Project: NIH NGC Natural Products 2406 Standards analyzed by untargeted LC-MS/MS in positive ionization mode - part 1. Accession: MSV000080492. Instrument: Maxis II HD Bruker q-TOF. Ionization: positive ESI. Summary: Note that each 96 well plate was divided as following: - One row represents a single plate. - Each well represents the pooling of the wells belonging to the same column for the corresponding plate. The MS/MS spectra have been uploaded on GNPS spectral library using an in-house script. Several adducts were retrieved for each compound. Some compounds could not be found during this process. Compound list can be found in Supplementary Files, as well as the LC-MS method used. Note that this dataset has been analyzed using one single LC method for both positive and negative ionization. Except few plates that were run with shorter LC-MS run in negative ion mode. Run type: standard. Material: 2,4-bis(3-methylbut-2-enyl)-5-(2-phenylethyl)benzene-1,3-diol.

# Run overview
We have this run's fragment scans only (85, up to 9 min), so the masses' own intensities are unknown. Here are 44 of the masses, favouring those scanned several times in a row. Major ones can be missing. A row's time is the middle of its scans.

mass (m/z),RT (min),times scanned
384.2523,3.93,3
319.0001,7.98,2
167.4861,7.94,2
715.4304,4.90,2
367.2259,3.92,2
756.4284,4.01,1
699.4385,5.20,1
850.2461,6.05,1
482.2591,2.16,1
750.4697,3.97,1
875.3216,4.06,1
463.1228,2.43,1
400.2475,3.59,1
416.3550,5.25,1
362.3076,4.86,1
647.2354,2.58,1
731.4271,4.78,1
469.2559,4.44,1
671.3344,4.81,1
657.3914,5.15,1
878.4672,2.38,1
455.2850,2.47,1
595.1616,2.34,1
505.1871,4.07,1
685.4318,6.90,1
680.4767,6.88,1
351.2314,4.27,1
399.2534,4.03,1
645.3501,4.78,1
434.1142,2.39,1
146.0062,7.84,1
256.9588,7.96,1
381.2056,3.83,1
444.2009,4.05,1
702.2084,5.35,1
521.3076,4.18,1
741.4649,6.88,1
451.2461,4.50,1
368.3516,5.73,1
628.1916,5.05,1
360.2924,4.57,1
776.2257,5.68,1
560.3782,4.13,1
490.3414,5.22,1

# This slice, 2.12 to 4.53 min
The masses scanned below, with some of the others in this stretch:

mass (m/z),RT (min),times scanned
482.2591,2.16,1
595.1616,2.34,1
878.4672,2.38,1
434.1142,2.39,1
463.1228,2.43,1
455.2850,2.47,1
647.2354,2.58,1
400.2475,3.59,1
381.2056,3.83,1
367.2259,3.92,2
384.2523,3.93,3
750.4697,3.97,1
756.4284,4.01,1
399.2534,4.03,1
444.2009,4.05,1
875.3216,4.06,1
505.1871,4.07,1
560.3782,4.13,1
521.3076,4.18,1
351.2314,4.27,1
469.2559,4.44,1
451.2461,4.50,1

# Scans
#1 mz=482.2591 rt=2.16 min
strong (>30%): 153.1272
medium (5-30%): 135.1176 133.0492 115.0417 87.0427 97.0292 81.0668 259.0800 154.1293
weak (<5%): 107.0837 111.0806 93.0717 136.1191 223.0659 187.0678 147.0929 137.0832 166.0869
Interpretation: C21H40NO11+; most likely C21H36O11 as [M+NH4]+. No structure assigned. Estimated probability 0.95.
Candidates for C21H36O11 [M+NH4]+, with the chance of each: C=CC1(C)CCC(C(C)(C)OC2OC(COC3OCC(O)(CO)C3O)C(O)C(O)C2O)O1 13%; CC1(C)C2CCC(O)(COC3OC(COC4OCC(O)(CO)C4O)C(O)C(O)C3O)C1C2 4%; CC1(C)OC2(C)CCC1CC2OC1OC(COC2OCC(O)(CO)C2O)C(O)C(O)C1O 4%; Linalool oxide D 3-[apiosyl-(1->6)-glucoside], C=CC1(C)CCC(OC2OC(COC3OCC(O)(CO)C3O)C(O)C(O)C2O)C(C)(C)O1 4%; not listed 75%
Peak formulas, by exact mass: 87.0427: C4H7O2+; 97.0292: C5H5O2+; 107.0837: C8H11+; 133.0492: C5H9O4+; 135.1176: C10H15+; 153.1272: C10H17O+; 259.0800: C11H15O7+

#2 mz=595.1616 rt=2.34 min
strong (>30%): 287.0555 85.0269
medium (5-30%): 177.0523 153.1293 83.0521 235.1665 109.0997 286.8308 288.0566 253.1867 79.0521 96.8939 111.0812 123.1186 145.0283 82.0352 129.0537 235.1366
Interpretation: The ion is C27H31O15+. Estimated probability 0.97.
Peak formulas, by exact mass: 85.0269: C4H5O2+; 109.0997: C8H13+; 111.0812: C7H11O+; 123.1186: C9H15+; 129.0537: C6H9O3+; 145.0283: C9H5O2+; 153.1293: C10H17O+; 235.1665: C15H23O2+; 287.0555: C15H11O6+

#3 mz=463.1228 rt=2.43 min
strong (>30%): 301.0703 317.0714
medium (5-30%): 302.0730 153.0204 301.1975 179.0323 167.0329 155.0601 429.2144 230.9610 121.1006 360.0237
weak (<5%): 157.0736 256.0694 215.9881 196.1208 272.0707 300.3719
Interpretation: The ion is C22H23O11+. Much of the strong signal is not assigned to this ion.

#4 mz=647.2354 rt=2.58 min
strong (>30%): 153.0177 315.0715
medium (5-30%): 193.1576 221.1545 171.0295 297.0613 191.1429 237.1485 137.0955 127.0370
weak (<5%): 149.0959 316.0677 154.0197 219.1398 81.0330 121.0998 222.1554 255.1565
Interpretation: Ion formula probably C32H39O14+. Estimated probability 0.52.
Candidates for C32H38O14 [M+H]+, with the chance of each: O=C(OCC1OC(OC(CCCCc2ccc(O)c(O)c2)CCc2ccc(O)c(O)c2)C(O)C(O)C1O)c1cc(O)c(O)c(O)c1 34%; not listed 66%
Peak formulas, by exact mass: 137.0955: C9H13O+; 149.0959: C10H13O+; 153.0177: C7H5O4+; 171.0295: C7H7O5+; 191.1429: C13H19O+; 193.1576: C13H21O+; 221.1545: C14H21O2+; 237.1485: C14H21O3+; 297.0613: C13H13O8+; 315.0715: C13H15O9+

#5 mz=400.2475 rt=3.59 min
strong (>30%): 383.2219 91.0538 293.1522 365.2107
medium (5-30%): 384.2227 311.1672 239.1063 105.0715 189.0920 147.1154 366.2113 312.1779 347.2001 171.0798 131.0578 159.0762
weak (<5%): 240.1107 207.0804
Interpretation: Ion formula probably C22H35NNaO4+. This ion alone may not settle the call. Estimated probability 0.65.
Peak formulas, by exact mass: 91.0538: C7H7+; 105.0715: C8H9+; 159.0762: C9H12NaO+; 189.0920: C12H13O2+; 239.1063: C14H16NaO2+; 383.2219: C22H32NaO4+

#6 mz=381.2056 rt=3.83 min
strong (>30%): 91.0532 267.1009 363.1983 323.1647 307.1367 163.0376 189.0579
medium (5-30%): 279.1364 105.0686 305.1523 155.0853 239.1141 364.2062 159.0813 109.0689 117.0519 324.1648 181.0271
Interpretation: Ion formula probably C24H29O4+. Estimated probability 0.56.
Peak formulas, by exact mass: 91.0532: C7H7+; 105.0686: C8H9+; 155.0853: C12H11+; 159.0813: C11H11O+; 163.0376: C9H7O3+; 267.1009: C17H15O3+; 279.1364: C19H19O2+; 305.1523: C21H21O2+; 323.1647: C21H23O3+; 363.1983: C24H27O3+

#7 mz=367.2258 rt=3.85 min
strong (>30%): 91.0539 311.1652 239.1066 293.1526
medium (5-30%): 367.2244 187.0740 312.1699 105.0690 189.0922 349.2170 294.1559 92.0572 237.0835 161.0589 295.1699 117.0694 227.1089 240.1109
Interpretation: The ion is C24H31O3+. Estimated probability 0.98. Class: Stilbenes.
Candidates for C24H30O3 [M+H]+, with the chance of each: CC(C)=CCc1c(O)cc(CCc2ccccc2)c2c1OC(C(C)(C)O)C2 10%; C=C(C)C(O)Cc1c(O)cc(CCc2ccccc2)c(CC=C(C)C)c1O 5%; not listed 85%
Peak formulas, by exact mass: 91.0539: C7H7+; 105.0690: C8H9+; 117.0694: C9H9+; 161.0589: C10H9O2+; 187.0740: C12H11O2+; 189.0922: C12H13O2+; 227.1089: C15H15O2+; 239.1066: C16H15O2+; 293.1526: C20H21O2+; 295.1699: C20H23O2+; 311.1652: C20H23O3+; 349.2170: C24H29O2+; 367.2244: C24H31O3+ precursor

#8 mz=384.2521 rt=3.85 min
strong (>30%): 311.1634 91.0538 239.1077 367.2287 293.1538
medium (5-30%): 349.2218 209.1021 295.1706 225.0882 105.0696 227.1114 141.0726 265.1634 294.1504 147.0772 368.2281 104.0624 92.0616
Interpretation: The ion is C24H34NO3+. Estimated probability 0.97.
Peak formulas, by exact mass: 91.0538: C7H7+; 105.0696: C8H9+; 239.1077: C16H15O2+; 295.1706: C20H23O2+; 311.1634: C20H23O3+; 367.2287: C24H31O3+

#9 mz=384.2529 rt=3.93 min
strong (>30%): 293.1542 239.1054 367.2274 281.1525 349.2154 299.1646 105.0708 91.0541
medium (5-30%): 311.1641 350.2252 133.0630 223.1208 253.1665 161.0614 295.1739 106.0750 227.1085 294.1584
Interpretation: C24H34NO3+; most likely C24H30O3 as [M+NH4]+. No structure assigned. Estimated probability 0.97. Class: Stilbenes.
Candidates for C24H30O3 [M+NH4]+, with the chance of each: CC(C)=CCc1c(O)cc(CCc2ccccc2)c2c1OC(C(C)(C)O)C2 11%; C=C(C)C(O)Cc1c(O)cc(CCc2ccccc2)c(CC=C(C)C)c1O 6%; CC(C)=CCc1c(O)cc(CCc2ccccc2)c2c1OC(C)(C)C(O)C2 (in silico) 5%; CC(C)=CCc1c(O)cc2c(c1CCc1ccccc1)CC(O)C(C)(C)O2 (in silico) 3%; not listed 75%
Peak formulas, by exact mass: 91.0541: C7H7+; 105.0708: C8H9+; 133.0630: C9H9O+; 161.0614: C10H9O2+; 227.1085: C15H15O2+; 239.1054: C16H15O2+; 281.1525: C19H21O2+; 299.1646: C19H23O3+; 311.1641: C20H23O3+; 349.2154: C24H29O2+; 367.2274: C24H31O3+

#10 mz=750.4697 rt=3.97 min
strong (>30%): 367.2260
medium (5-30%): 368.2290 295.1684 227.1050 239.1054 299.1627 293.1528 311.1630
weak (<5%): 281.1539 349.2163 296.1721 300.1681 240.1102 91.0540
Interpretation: C48H64NO6+; most likely C24H30O3 as [2M+NH4]+. No structure assigned. This ion alone may not settle the call. Estimated probability 0.74.
Peak formulas, by exact mass: 227.1050: C15H15O2+; 239.1054: C16H15O2+; 293.1528: C20H21O2+; 295.1684: C20H23O2+; 299.1627: C19H23O3+; 311.1630: C20H23O3+; 367.2260: C24H31O3+

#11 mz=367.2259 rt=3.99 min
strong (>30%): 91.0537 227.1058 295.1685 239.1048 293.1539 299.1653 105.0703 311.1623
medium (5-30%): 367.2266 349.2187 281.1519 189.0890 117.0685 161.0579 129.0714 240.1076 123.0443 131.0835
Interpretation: Elutes with scan 9, and together they fit one molecule, C24H30O3, as [M+NH4]+ there and [M+H]+ here. So this ion is probably C24H31O3+.
Peak formulas, by exact mass: 91.0537: C7H7+; 105.0703: C8H9+; 117.0685: C9H9+; 123.0443: C7H7O2+; 129.0714: C10H9+; 161.0579: C10H9O2+; 189.0890: C12H13O2+; 227.1058: C15H15O2+; 239.1048: C16H15O2+; 281.1519: C19H21O2+; 293.1539: C20H21O2+; 295.1685: C20H23O2+; 299.1653: C19H23O3+; 311.1623: C20H23O3+; 349.2187: C24H29O2+; 367.2266: C24H31O3+ precursor

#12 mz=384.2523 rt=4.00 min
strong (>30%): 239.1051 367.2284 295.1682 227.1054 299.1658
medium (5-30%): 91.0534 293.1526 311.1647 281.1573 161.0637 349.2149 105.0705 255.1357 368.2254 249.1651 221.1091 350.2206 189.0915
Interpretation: C24H34NO3+; most likely C24H30O3 as [M+NH4]+. No structure assigned. Estimated probability 0.98.
Peak formulas, by exact mass: 91.0534: C7H7+; 105.0705: C8H9+; 189.0915: C12H13O2+; 227.1054: C15H15O2+; 239.1051: C16H15O2+; 249.1651: C19H21+; 255.1357: C17H19O2+; 295.1682: C20H23O2+; 299.1658: C19H23O3+; 311.1647: C20H23O3+; 349.2149: C24H29O2+; 367.2284: C24H31O3+; 368.2254: C23H30NO3+

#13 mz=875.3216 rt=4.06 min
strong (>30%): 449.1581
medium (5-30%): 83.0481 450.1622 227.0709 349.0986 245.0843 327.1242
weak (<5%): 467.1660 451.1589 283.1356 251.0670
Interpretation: The ion is C48H52NaO14+. Estimated probability 1.00. Class: Coumarins and derivatives.
Peak formulas, by exact mass: 227.0709: C14H11O3+; 245.0843: C7H17O9+

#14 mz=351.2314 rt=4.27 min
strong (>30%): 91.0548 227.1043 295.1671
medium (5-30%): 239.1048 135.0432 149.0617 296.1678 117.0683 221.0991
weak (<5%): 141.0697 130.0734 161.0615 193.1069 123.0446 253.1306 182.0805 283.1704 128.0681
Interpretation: Likely CC(C)=CCc1c(O)cc(CCc2ccccc2)c(CC=C(C)C)c1O or a close isomer (C24H30O2, [M+H]+). Estimated probability 0.79.
Candidates for C24H30O2 [M+H]+, with the chance of each: CC(C)=CCc1c(O)cc(CCc2ccccc2)c(CC=C(C)C)c1O 30%; not listed 70%
Peak formulas, by exact mass: 91.0548: C7H7+; 117.0683: C9H9+; 135.0432: C8H7O2+; 141.0697: C11H9+; 161.0615: C10H9O2+; 227.1043: C15H15O2+; 239.1048: C16H15O2+; 295.1671: C20H23O2+

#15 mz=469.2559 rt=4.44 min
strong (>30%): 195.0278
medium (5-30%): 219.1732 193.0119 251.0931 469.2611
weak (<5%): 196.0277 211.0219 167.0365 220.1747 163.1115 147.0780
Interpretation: The ion is C28H37O6+. Estimated probability 0.99.
Peak formulas, by exact mass: 193.0119: C9H5O5+; 195.0278: C9H7O5+; 211.0219: C9H7O6+; 219.1732: C15H23O+; 251.0931: C13H15O5+; 469.2611: C28H37O6+ precursor

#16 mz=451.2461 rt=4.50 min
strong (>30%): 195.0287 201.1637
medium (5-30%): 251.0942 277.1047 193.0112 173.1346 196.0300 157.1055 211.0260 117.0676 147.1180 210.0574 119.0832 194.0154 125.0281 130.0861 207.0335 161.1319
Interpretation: Ion formula probably C28H35O5+. Estimated probability 0.79.
Peak formulas, by exact mass: 147.1180: C11H15+; 161.1319: C12H17+; 173.1346: C13H17+; 193.0112: C9H5O5+; 195.0287: C9H7O5+; 201.1637: C15H21+; 251.0942: C13H15O5+; 277.1047: C15H17O5+

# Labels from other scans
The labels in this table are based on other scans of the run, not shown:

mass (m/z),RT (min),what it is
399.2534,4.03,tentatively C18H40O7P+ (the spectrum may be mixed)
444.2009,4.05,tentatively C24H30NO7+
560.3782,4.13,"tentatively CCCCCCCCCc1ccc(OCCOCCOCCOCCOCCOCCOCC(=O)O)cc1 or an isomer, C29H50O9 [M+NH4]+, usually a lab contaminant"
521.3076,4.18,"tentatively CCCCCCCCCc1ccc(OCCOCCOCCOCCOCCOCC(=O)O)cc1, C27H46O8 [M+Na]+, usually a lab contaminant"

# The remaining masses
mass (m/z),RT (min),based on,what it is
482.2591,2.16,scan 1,probably C21H36O11 [M+NH4]+
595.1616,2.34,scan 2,C27H31O15+
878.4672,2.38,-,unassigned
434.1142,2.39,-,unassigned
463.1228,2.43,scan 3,probably C22H23O11+ (the spectrum may be mixed)
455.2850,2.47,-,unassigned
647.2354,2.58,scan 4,tentatively C32H39O14+
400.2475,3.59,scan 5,tentatively C22H35NNaO4+
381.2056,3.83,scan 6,tentatively C24H29O4+
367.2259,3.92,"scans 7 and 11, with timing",probably [M+H]+ of the molecule that gives 384.2523 (C24H30O3)
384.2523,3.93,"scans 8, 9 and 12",probably C24H30O3 [M+NH4]+
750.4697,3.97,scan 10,probably C24H30O3 [2M+NH4]+
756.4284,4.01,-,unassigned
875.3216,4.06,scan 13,C48H52NaO14+
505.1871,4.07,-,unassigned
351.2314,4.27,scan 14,"likely CC(C)=CCc1c(O)cc(CCc2ccccc2)c(CC=C(C)C)c1O or an isomer, C24H30O2 [M+H]+"
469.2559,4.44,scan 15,C28H37O6+
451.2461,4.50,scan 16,tentatively C28H35O5+

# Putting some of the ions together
- At 3.93 min, 2 masses probably come from one molecule, C24H30O3: 384.2523 [M+NH4]+ and 367.2259 [M+H]+.